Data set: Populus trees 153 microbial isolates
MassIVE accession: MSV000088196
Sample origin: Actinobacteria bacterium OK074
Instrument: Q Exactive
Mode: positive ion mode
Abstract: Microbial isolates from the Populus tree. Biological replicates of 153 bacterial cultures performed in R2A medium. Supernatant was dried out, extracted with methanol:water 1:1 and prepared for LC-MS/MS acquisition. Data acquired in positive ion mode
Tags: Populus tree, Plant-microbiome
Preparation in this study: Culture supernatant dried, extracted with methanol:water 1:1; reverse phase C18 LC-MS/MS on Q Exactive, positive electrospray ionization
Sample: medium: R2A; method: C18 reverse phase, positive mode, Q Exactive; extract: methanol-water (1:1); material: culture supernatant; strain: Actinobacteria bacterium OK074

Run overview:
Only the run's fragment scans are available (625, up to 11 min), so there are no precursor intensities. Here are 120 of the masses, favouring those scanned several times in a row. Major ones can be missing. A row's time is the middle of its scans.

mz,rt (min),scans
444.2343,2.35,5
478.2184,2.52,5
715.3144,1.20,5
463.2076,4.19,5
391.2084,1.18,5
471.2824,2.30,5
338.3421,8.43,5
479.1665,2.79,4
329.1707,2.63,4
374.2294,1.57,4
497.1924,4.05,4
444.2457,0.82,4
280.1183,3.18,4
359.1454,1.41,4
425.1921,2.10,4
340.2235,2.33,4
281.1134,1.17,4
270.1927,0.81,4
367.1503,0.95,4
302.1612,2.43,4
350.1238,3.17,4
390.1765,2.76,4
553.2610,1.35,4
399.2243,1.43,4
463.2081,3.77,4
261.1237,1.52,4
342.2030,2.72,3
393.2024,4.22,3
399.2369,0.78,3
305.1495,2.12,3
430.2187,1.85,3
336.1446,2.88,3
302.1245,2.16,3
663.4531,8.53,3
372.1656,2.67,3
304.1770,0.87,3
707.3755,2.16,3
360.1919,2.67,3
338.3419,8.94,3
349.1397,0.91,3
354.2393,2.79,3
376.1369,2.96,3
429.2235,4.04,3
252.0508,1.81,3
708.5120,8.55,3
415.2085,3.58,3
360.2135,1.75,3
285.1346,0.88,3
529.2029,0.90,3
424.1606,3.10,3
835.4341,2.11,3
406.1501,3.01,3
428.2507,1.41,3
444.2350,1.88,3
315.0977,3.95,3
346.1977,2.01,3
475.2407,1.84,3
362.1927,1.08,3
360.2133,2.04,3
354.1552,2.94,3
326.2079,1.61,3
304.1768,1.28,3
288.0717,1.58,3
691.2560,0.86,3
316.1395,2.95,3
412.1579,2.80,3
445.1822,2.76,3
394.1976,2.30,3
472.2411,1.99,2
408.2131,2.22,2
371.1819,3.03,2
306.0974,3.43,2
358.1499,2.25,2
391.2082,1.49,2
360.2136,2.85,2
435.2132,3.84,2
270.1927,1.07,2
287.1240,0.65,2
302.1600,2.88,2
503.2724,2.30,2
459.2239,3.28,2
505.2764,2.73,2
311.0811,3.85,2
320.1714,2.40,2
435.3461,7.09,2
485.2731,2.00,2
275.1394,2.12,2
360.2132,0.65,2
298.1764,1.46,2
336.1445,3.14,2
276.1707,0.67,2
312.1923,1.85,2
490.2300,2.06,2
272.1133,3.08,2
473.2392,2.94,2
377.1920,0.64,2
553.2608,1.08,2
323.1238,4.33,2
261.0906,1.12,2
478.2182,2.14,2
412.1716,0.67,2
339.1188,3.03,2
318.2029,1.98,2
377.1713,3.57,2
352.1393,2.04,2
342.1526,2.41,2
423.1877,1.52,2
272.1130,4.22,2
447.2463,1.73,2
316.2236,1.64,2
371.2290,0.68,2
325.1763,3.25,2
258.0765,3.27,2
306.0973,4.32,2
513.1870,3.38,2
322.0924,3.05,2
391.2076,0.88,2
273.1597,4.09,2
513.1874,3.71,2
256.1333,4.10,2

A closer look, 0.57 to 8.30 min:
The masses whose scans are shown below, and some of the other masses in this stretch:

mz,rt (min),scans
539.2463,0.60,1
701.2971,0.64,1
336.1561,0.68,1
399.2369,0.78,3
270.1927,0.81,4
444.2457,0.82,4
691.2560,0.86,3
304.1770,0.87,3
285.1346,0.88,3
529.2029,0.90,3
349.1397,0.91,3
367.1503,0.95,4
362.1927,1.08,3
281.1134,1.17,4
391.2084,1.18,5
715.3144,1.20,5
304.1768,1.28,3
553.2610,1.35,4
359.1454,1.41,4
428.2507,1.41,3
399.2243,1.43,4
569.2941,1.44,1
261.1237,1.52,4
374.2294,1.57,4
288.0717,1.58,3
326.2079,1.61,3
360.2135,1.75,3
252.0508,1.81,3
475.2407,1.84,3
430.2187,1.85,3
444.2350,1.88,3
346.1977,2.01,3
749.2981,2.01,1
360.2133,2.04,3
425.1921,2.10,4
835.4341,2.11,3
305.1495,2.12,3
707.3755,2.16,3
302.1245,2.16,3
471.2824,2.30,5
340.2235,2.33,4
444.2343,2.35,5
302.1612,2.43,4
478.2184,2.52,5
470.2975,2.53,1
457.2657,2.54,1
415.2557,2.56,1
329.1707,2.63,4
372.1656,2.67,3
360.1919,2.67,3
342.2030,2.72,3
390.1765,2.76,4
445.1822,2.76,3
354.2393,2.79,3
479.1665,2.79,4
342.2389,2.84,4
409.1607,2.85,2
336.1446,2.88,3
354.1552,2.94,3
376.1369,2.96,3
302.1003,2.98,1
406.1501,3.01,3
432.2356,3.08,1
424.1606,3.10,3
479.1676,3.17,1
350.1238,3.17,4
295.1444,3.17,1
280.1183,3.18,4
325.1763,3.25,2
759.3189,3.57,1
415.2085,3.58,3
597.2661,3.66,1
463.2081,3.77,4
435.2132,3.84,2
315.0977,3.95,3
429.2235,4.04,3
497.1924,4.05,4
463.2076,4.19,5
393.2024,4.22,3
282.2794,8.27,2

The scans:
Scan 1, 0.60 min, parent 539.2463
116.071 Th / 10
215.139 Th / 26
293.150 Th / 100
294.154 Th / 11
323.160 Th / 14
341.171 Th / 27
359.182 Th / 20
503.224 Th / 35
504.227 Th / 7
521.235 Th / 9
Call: C22H39N2O13+; most likely C22H38N2O13 as [M+H]+. No structure assigned. Confidence 0.88.
Assigned peaks: 521.235 C22H37N2O12+; 503.224 C22H35N2O11+; 359.182 C16H27N2O7+; 341.171 C16H25N2O6+; 293.150 C15H21N2O4+; 215.139 C10H19N2O3+; 116.071 C5H10NO2+

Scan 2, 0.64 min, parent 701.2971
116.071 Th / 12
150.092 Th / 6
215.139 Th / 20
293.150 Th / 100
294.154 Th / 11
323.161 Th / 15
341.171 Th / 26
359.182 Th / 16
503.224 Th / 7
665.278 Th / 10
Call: Low-mass fragments fit 150.092 C9H12NO+, 116.071 C5H10NO2+. No confident formula. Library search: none.

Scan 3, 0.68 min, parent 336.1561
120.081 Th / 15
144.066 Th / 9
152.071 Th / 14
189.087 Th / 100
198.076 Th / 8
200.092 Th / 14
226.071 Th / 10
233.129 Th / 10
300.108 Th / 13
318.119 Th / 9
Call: C16H22N3O5+; most likely C16H21N3O5 as [M+H]+. No structure assigned. Confidence 0.90.
Candidates for C16H21N3O5 [M+H]+, with the chance of each: NC(Cc1ccccc1)C(=O)N1CC(O)CC1C(=O)NCC(=O)O (in silico): 11%; something else: 89%
Assigned peaks: 233.129 C13H17N2O2+; 226.071 C10H12NO5+; 200.092 C9H14NO4+; 198.076 C9H12NO4+; 189.087 C7H13N2O4+; 152.071 C8H10NO2+; 144.066 C6H10NO3+

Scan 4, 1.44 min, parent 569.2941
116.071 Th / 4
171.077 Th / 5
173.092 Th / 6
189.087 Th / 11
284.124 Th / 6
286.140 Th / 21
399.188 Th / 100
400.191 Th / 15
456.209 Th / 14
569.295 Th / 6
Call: C25H41N6O9+; most likely C25H40N6O9 as [M+H]+. No structure assigned. This scan alone may not settle the call. Confidence 0.86.
Assigned peaks: 569.295 C25H41N6O9+ (precursor); 456.209 C19H30N5O8+; 399.188 C17H27N4O7+; 286.140 C12H20N3O5+; 284.124 C12H18N3O5+; 189.087 C7H13N2O4+; 173.092 C7H13N2O3+; 171.077 C7H11N2O3+; 116.071 C5H10NO2+

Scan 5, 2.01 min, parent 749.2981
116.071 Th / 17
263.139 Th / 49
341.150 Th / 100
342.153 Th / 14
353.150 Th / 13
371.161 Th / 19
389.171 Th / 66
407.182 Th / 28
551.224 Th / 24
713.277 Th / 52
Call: Precursor loses 2 H2O to 713.277. Low-mass fragments fit 116.071 C5H10NO2+. No confident formula. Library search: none.

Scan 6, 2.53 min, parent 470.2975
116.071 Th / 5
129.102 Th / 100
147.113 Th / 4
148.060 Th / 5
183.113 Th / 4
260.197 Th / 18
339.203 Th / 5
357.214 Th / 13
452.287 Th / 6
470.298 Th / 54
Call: The ion is C22H40N5O6+. Confidence 0.91.
Assigned peaks: 470.298 C22H40N5O6+ (precursor); 452.287 C22H38N5O5+; 357.214 C16H29N4O5+; 339.203 C16H27N4O4+; 260.197 C12H26N3O3+; 183.113 C9H15N2O2+; 148.060 C5H10NO4+; 129.102 C6H13N2O+; 116.071 C5H10NO2+

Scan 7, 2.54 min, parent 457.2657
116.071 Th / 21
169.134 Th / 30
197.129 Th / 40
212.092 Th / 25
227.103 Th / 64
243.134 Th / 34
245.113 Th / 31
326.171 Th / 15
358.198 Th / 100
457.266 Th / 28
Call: C21H37N4O7+; most likely C21H36N4O7 as [M+H]+. No structure assigned. Confidence 0.96.
Assigned peaks: 457.266 C21H37N4O7+ (precursor); 358.198 C16H28N3O6+; 326.171 C15H24N3O5+; 245.113 C10H17N2O5+; 243.134 C11H19N2O4+; 227.103 C10H15N2O4+; 212.092 C10H14NO4+; 197.129 C10H17N2O2+; 169.134 C9H17N2O+; 116.071 C5H10NO2+

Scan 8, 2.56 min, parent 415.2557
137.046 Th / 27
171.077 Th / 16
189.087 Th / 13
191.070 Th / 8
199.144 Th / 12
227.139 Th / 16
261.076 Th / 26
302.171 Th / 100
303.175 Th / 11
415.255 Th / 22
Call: C19H35N4O6+; most likely C19H34N4O6 as [M+H]+. No structure assigned. Confidence 0.90.
Assigned peaks: 415.255 C19H35N4O6+ (precursor); 302.171 C13H24N3O5+; 227.139 C11H19N2O3+; 199.144 C10H19N2O2+; 191.070 C11H11O3+; 189.087 C7H13N2O4+; 171.077 C7H11N2O3+; 137.046 C5H5N4O+

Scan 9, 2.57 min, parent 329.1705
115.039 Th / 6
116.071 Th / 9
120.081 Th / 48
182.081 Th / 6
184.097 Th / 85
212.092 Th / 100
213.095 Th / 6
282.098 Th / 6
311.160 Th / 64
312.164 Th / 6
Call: C15H25N2O6+; most likely C15H24N2O6 as [M+H]+. No structure assigned. Confidence 0.99. Class: Carboxylic acids and derivatives.
Assigned peaks: 311.160 C15H23N2O5+; 212.092 C10H14NO4+; 184.097 C9H14NO3+; 182.081 C9H12NO3+; 116.071 C5H10NO2+; 115.039 C5H7O3+

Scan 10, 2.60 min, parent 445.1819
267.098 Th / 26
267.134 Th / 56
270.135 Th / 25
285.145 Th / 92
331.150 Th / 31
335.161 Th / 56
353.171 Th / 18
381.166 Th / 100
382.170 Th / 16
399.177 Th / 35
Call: C19H29N2O10+; most likely C19H28N2O10 as [M+H]+. No structure assigned. Confidence 0.93. Class: Carboxylic acids and derivatives.
Assigned peaks: 399.177 C18H27N2O8+; 381.166 C18H25N2O7+; 353.171 C17H25N2O6+; 335.161 C17H23N2O5+; 331.150 C14H23N2O7+; 285.145 C13H21N2O5+; 270.135 C13H20NO5+; 267.134 C13H19N2O4+; 267.098 C12H15N2O5+

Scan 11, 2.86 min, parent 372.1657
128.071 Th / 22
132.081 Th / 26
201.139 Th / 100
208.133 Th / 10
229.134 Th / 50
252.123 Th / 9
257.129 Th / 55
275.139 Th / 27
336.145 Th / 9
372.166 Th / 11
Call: The ion is C17H26NO8+. This scan alone may not settle the call. Some main peaks are unassigned, so the spectrum may be mixed.

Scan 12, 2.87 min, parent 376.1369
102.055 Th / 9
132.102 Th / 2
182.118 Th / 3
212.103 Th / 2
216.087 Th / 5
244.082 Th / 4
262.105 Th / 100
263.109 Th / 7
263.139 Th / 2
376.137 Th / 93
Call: Ion formula probably C17H23NNaO7+. Confidence 0.67.
Assigned peaks: 376.137 C17H23NNaO7+ (precursor); 262.105 C12H17NNaO4+; 244.082 C10H14NO6+; 216.087 C9H14NO5+; 102.055 C4H8NO2+

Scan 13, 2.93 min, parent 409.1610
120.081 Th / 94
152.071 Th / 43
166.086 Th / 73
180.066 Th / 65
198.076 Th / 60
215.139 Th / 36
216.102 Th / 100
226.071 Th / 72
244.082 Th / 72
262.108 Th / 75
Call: [M+H]+ of C19H24N2O8; a weak lead is O=C(O)CCCC(=O)NC(CCC(=O)O)C(=O)NC(Cc1ccccc1)C(=O)O or something close to it. Confidence 0.52. Class: Carboxylic acids and derivatives.
Candidates for C19H24N2O8 [M+H]+, with the chance of each: O=C(O)CCCC(=O)NC(CCC(=O)O)C(=O)NC(Cc1ccccc1)C(=O)O: 33%; something else: 67%
Assigned peaks: 262.108 C14H16NO4+; 244.082 C10H14NO6+; 226.071 C10H12NO5+; 216.102 C13H14NO2+; 215.139 C10H19N2O3+; 198.076 C9H12NO4+; 180.066 C9H10NO3+; 166.086 C9H12NO2+; 152.071 C8H10NO2+

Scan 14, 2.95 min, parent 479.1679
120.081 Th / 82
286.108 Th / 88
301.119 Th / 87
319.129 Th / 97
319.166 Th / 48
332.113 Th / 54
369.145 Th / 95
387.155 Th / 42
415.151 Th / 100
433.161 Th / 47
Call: Ion formula probably C22H27N2O10+. Confidence 0.52.
Assigned peaks: 433.161 C21H25N2O8+; 415.151 C21H23N2O7+; 387.155 C20H23N2O6+; 369.145 C20H21N2O5+; 332.113 C17H18NO6+; 319.166 C17H23N2O4+; 319.129 C16H19N2O5+; 301.119 C16H17N2O4+; 286.108 C16H16NO4+

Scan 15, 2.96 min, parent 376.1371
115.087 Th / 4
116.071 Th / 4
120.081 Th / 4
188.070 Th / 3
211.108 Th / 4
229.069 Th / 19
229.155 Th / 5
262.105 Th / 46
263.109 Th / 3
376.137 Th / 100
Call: C17H23NNaO7+; most likely C17H23NO7 as [M+Na]+. No structure assigned. Confidence 0.81. Class: Carboxylic acids and derivatives. This scan alone may not settle the call.
Assigned peaks: 376.137 C17H23NNaO7+ (precursor); 262.105 C12H17NNaO4+; 229.069 C8H14NaO6+; 188.070 C11H10NO2+; 116.071 C5H10NO2+

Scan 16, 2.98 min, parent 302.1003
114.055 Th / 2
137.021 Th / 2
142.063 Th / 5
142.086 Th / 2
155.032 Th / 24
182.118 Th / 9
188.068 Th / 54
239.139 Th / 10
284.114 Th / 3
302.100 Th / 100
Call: [M+Na]+ of C14H17NO5; a weak lead is 5-[[(1S)-1-carboxy-2-phenylethyl]amino]-5-oxopentanoic acid, O=C(O)CCCC(=O)NC(Cc1ccccc1)C(=O)O or something close to it. Confidence 0.50. Class: Carboxylic acids and derivatives.
Assigned peaks: 302.100 C14H17NNaO5+ (precursor); 188.068 C9H11NNaO2+; 182.118 C10H16NO2+; 155.032 C5H8NaO4+; 142.086 C7H12NO2+; 142.063 C8H9NNa+; 137.021 C5H6NaO3+; 114.055 C5H8NO2+

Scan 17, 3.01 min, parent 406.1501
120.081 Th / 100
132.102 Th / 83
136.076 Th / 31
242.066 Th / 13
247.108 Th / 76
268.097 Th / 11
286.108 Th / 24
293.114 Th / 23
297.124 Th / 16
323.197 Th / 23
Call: Ion formula probably C20H24NO8+. Confidence 0.52.
Assigned peaks: 286.108 C16H16NO4+; 268.097 C16H14NO3+; 242.066 C10H12NO6+; 136.076 C8H10NO+; 132.102 C6H14NO2+

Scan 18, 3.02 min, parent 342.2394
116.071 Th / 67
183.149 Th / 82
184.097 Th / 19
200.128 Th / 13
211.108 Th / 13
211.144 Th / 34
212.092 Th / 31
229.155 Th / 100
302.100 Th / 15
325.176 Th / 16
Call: Likely diprotin A, CCC(C)C(N)C(=O)N1CCCC1C(=O)NC(C(=O)O)C(C)CC or a close isomer (C17H31N3O4, [M+H]+). Confidence 0.71.
Assigned peaks: 229.155 C11H21N2O3+; 212.092 C10H14NO4+; 211.144 C11H19N2O2+; 211.108 C10H15N2O3+; 200.128 C10H18NO3+; 184.097 C9H14NO3+; 183.149 C10H19N2O+; 116.071 C5H10NO2+

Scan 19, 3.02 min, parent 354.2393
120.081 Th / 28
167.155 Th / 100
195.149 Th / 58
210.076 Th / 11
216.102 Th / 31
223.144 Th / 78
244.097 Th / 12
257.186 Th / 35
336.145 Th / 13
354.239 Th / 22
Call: C18H32N3O4+; most likely C18H31N3O4 as [M+H]+. No structure assigned. Confidence 0.85.
Assigned peaks: 354.239 C18H32N3O4+ (precursor); 257.186 C13H25N2O3+; 223.144 C12H19N2O2+; 210.076 C10H12NO4+; 195.149 C11H19N2O+; 167.155 C10H19N2+

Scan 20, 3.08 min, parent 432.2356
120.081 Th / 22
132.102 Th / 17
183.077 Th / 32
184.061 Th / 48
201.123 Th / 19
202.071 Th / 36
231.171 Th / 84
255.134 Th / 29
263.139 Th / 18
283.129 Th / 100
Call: C19H34N3O8+; most likely C19H33N3O8 as [M+H]+. No structure assigned. Confidence 0.86.
Assigned peaks: 283.129 C13H19N2O5+; 255.134 C12H19N2O4+; 231.171 C11H23N2O3+; 202.071 C8H12NO5+; 201.123 C9H17N2O3+; 184.061 C8H10NO4+; 183.077 C8H11N2O3+; 132.102 C6H14NO2+

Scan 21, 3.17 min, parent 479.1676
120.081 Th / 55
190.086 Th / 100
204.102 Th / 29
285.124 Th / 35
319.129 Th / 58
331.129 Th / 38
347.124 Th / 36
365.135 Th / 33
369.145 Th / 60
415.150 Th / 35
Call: Precursor loses C5H8O4 to 347.124. Formula candidates: C22H27N2O10+, score 0.55; C23H31N2O5S2+, score 0.19. The first would be C22H26N2O10 as [M+H]+. Under C22H27N2O10+: peaks explained: 415.150 C21H23N2O7+, 369.145 C20H21N2O5+, 365.135 C17H21N2O7+, 347.124 C17H19N2O6+, 331.129 C17H19N2O5+, 319.129 C16H19N2O5+, 285.124 C16H17N2O3+, 204.102 C12H14NO2+, 190.086 C11H12NO2+. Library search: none.

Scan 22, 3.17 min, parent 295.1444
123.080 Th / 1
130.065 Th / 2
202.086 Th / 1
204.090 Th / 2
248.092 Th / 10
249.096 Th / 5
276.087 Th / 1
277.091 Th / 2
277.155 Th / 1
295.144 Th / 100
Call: Low-mass fragments fit 130.065 C9H8N+, 123.080 C8H11O+. No confident formula. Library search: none.

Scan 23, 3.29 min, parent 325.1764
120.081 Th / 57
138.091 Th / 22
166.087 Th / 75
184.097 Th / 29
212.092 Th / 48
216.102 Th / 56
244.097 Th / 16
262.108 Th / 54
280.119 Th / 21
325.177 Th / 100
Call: Ion formula probably C16H25N2O5+. Confidence 0.76.
Assigned peaks: 325.177 C16H25N2O5+ (precursor); 280.119 C14H18NO5+; 262.108 C14H16NO4+; 244.097 C14H14NO3+; 216.102 C13H14NO2+; 212.092 C10H14NO4+; 184.097 C9H14NO3+; 166.087 C9H12NO2+; 138.091 C8H12NO+

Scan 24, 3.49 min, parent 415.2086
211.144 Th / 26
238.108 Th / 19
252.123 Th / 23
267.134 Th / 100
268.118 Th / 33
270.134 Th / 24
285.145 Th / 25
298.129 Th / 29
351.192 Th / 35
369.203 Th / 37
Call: C19H31N2O8+; most likely C19H30N2O8 as [M+H]+. No structure assigned. Confidence 0.88.
Assigned peaks: 369.203 C18H29N2O6+; 351.192 C18H27N2O5+; 298.129 C14H20NO6+; 285.145 C13H21N2O5+; 270.134 C13H20NO5+; 268.118 C13H18NO5+; 267.134 C13H19N2O4+; 252.123 C13H18NO4+; 238.108 C12H16NO4+; 211.144 C11H19N2O2+

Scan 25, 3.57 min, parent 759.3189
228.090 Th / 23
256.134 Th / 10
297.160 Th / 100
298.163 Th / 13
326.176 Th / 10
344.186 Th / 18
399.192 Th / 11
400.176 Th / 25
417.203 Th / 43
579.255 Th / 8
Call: Formula candidates: C34H51N2O17+, score 0.19. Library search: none.

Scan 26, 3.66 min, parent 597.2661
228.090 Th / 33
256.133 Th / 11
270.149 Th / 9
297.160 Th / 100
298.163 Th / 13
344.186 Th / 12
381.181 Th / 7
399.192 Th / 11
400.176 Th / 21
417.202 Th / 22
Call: Ion formula probably C28H41N2O12+. Confidence 0.57.
Assigned peaks: 417.202 C22H29N2O6+; 400.176 C22H26NO6+; 399.192 C22H27N2O5+; 344.186 C20H26NO4+; 297.160 C18H21N2O2+; 270.149 C17H20NO2+; 256.133 C16H18NO2+; 228.090 C13H12N2O2+•

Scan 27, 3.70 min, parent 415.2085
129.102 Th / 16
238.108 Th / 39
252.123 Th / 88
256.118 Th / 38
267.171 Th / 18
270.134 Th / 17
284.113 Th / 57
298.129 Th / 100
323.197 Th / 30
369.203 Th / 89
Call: C19H31N2O8+; most likely C19H30N2O8 as [M+H]+. No structure assigned. Confidence 0.86.
Assigned peaks: 369.203 C18H29N2O6+; 323.197 C17H27N2O4+; 298.129 C14H20NO6+; 284.113 C13H18NO6+; 270.134 C13H20NO5+; 267.171 C14H23N2O3+; 256.118 C12H18NO5+; 252.123 C13H18NO4+; 238.108 C12H16NO4+; 129.102 C6H13N2O+

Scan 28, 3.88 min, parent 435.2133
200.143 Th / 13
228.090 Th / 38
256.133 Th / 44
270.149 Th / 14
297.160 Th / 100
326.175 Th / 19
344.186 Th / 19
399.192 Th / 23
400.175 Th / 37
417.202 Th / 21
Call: C22H31N2O7+; most likely C22H30N2O7 as [M+H]+. No structure assigned. Confidence 0.82.
Assigned peaks: 417.202 C22H29N2O6+; 400.175 C22H26NO6+; 399.192 C22H27N2O5+; 344.186 C20H26NO4+; 326.175 C20H24NO3+; 297.160 C18H21N2O2+; 270.149 C17H20NO2+; 256.133 C16H18NO2+; 228.090 C13H12N2O2+•; 200.143 C14H18N+

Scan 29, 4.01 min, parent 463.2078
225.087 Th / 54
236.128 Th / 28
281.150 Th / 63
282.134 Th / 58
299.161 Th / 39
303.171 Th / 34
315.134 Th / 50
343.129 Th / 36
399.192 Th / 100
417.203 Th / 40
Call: C23H31N2O8+; most likely C23H30N2O8 as [M+H]+. No structure assigned. Confidence 0.87. Class: Carboxylic acids and derivatives.
Assigned peaks: 417.203 C22H29N2O6+; 399.192 C22H27N2O5+; 343.129 C18H19N2O5+; 315.134 C17H19N2O4+; 303.171 C17H23N2O3+; 299.161 C14H23N2O5+; 282.134 C14H20NO5+; 281.150 C14H21N2O4+; 236.128 C13H18NO3+; 225.087 C10H13N2O4+

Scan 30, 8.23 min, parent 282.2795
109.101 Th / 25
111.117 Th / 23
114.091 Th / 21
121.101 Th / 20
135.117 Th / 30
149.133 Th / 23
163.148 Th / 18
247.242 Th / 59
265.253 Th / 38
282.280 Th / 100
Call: A weak lead: FA 18:1 amide, C18H35NO, [M+H]+. Confidence 0.52.
Assigned peaks: 282.280 C18H36NO+ (precursor); 265.253 C18H33O+; 247.242 C18H31+; 149.133 C11H17+; 135.117 C10H15+; 121.101 C9H13+; 114.091 C6H12NO+; 111.117 C8H15+; 109.101 C8H13+

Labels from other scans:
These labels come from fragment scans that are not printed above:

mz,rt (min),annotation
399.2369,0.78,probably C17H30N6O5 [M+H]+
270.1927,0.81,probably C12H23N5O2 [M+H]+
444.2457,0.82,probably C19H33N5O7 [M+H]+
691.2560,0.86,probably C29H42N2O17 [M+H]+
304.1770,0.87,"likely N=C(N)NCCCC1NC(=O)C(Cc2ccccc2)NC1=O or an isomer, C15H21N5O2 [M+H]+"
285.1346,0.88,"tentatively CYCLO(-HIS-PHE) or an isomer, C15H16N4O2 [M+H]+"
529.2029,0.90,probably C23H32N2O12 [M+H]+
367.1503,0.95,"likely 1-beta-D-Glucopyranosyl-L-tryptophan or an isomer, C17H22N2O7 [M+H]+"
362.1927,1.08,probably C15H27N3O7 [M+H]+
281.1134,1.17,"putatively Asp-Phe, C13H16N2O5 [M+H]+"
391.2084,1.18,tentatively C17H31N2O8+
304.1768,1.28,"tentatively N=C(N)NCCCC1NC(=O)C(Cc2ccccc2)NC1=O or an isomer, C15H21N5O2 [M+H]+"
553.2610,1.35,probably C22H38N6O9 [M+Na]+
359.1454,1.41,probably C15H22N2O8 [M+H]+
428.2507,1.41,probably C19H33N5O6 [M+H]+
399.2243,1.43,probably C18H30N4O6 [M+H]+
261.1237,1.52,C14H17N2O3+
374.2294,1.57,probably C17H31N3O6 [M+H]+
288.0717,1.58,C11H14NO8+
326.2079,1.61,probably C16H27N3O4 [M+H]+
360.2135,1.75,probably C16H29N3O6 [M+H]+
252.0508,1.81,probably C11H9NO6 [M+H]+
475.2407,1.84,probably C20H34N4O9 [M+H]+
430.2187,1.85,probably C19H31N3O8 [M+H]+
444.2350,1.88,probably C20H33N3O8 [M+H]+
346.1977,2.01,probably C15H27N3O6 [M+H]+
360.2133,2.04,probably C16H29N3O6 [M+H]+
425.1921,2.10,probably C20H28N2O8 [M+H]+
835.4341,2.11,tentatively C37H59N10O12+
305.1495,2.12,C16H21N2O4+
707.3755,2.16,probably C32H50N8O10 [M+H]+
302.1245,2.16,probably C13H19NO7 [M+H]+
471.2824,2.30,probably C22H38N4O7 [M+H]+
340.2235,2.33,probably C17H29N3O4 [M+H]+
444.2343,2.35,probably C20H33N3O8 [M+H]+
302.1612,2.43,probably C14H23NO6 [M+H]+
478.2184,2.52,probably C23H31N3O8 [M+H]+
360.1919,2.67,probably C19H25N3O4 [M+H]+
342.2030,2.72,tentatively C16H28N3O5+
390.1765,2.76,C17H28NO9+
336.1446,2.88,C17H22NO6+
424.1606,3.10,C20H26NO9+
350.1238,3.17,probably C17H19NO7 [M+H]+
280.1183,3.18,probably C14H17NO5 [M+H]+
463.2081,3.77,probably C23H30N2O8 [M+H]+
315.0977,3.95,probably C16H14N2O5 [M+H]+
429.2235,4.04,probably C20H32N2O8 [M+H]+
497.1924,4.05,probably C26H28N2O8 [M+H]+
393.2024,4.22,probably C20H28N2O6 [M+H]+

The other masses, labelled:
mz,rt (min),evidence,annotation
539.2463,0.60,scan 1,probably C22H38N2O13 [M+H]+
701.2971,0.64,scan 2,no label
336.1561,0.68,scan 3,probably C16H21N3O5 [M+H]+
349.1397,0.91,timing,probably [M+H-H2O]+ of the molecule that gives 367.1503 (likely 1-beta-D-Glucopyranosyl-L-tryptophan or an isomer)
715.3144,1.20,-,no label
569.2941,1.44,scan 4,probably C25H40N6O9 [M+H]+
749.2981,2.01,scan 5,no label
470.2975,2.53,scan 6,C22H40N5O6+
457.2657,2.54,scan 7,probably C21H36N4O7 [M+H]+
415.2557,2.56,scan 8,probably C19H34N4O6 [M+H]+
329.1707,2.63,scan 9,probably C15H24N2O6 [M+H]+
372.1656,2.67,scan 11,probably C17H26NO8+ (the spectrum may be mixed)
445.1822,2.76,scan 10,probably C19H28N2O10 [M+H]+
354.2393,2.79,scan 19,probably C18H31N3O4 [M+H]+
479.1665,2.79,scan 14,tentatively C22H27N2O10+
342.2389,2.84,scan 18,"likely diprotin A or an isomer, C17H31N3O4 [M+H]+"
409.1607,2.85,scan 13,"tentatively O=C(O)CCCC(=O)NC(CCC(=O)O)C(=O)NC(Cc1ccccc1)C(=O)O or an isomer, C19H24N2O8 [M+H]+"
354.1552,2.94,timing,probably [M+H]+ of the molecule that gives 376.1369 (C17H23NO7)
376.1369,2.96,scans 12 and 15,probably C17H23NO7 [M+Na]+
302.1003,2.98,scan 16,"tentatively 5-[[(1S)-1-carboxy-2-phenylethyl]amino]-5-oxopentanoic acid or an isomer, C14H17NO5 [M+Na]+"
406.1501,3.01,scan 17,tentatively C20H24NO8+
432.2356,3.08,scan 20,probably C19H33N3O8 [M+H]+
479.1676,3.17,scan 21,no label
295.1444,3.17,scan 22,no label
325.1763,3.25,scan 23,tentatively C16H25N2O5+
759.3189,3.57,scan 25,no label
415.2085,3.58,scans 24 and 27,probably C19H30N2O8 [M+H]+
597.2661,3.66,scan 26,tentatively C28H41N2O12+
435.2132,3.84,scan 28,probably C22H30N2O7 [M+H]+
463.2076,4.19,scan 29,probably C23H30N2O8 [M+H]+
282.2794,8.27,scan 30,"tentatively FA 18:1 amide, C18H35NO [M+H]+, usually a lab contaminant"

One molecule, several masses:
- At 0.95 min, 2 masses probably come from one molecule, likely 1-beta-D-Glucopyranosyl-L-tryptophan or an isomer (C17H22N2O7): 367.1503 [M+H]+ and 349.1397 [M+H-H2O]+.
- At 2.96 min, 2 masses probably come from one molecule, C17H23NO7: 376.1369 [M+Na]+ and 354.1552 [M+H]+.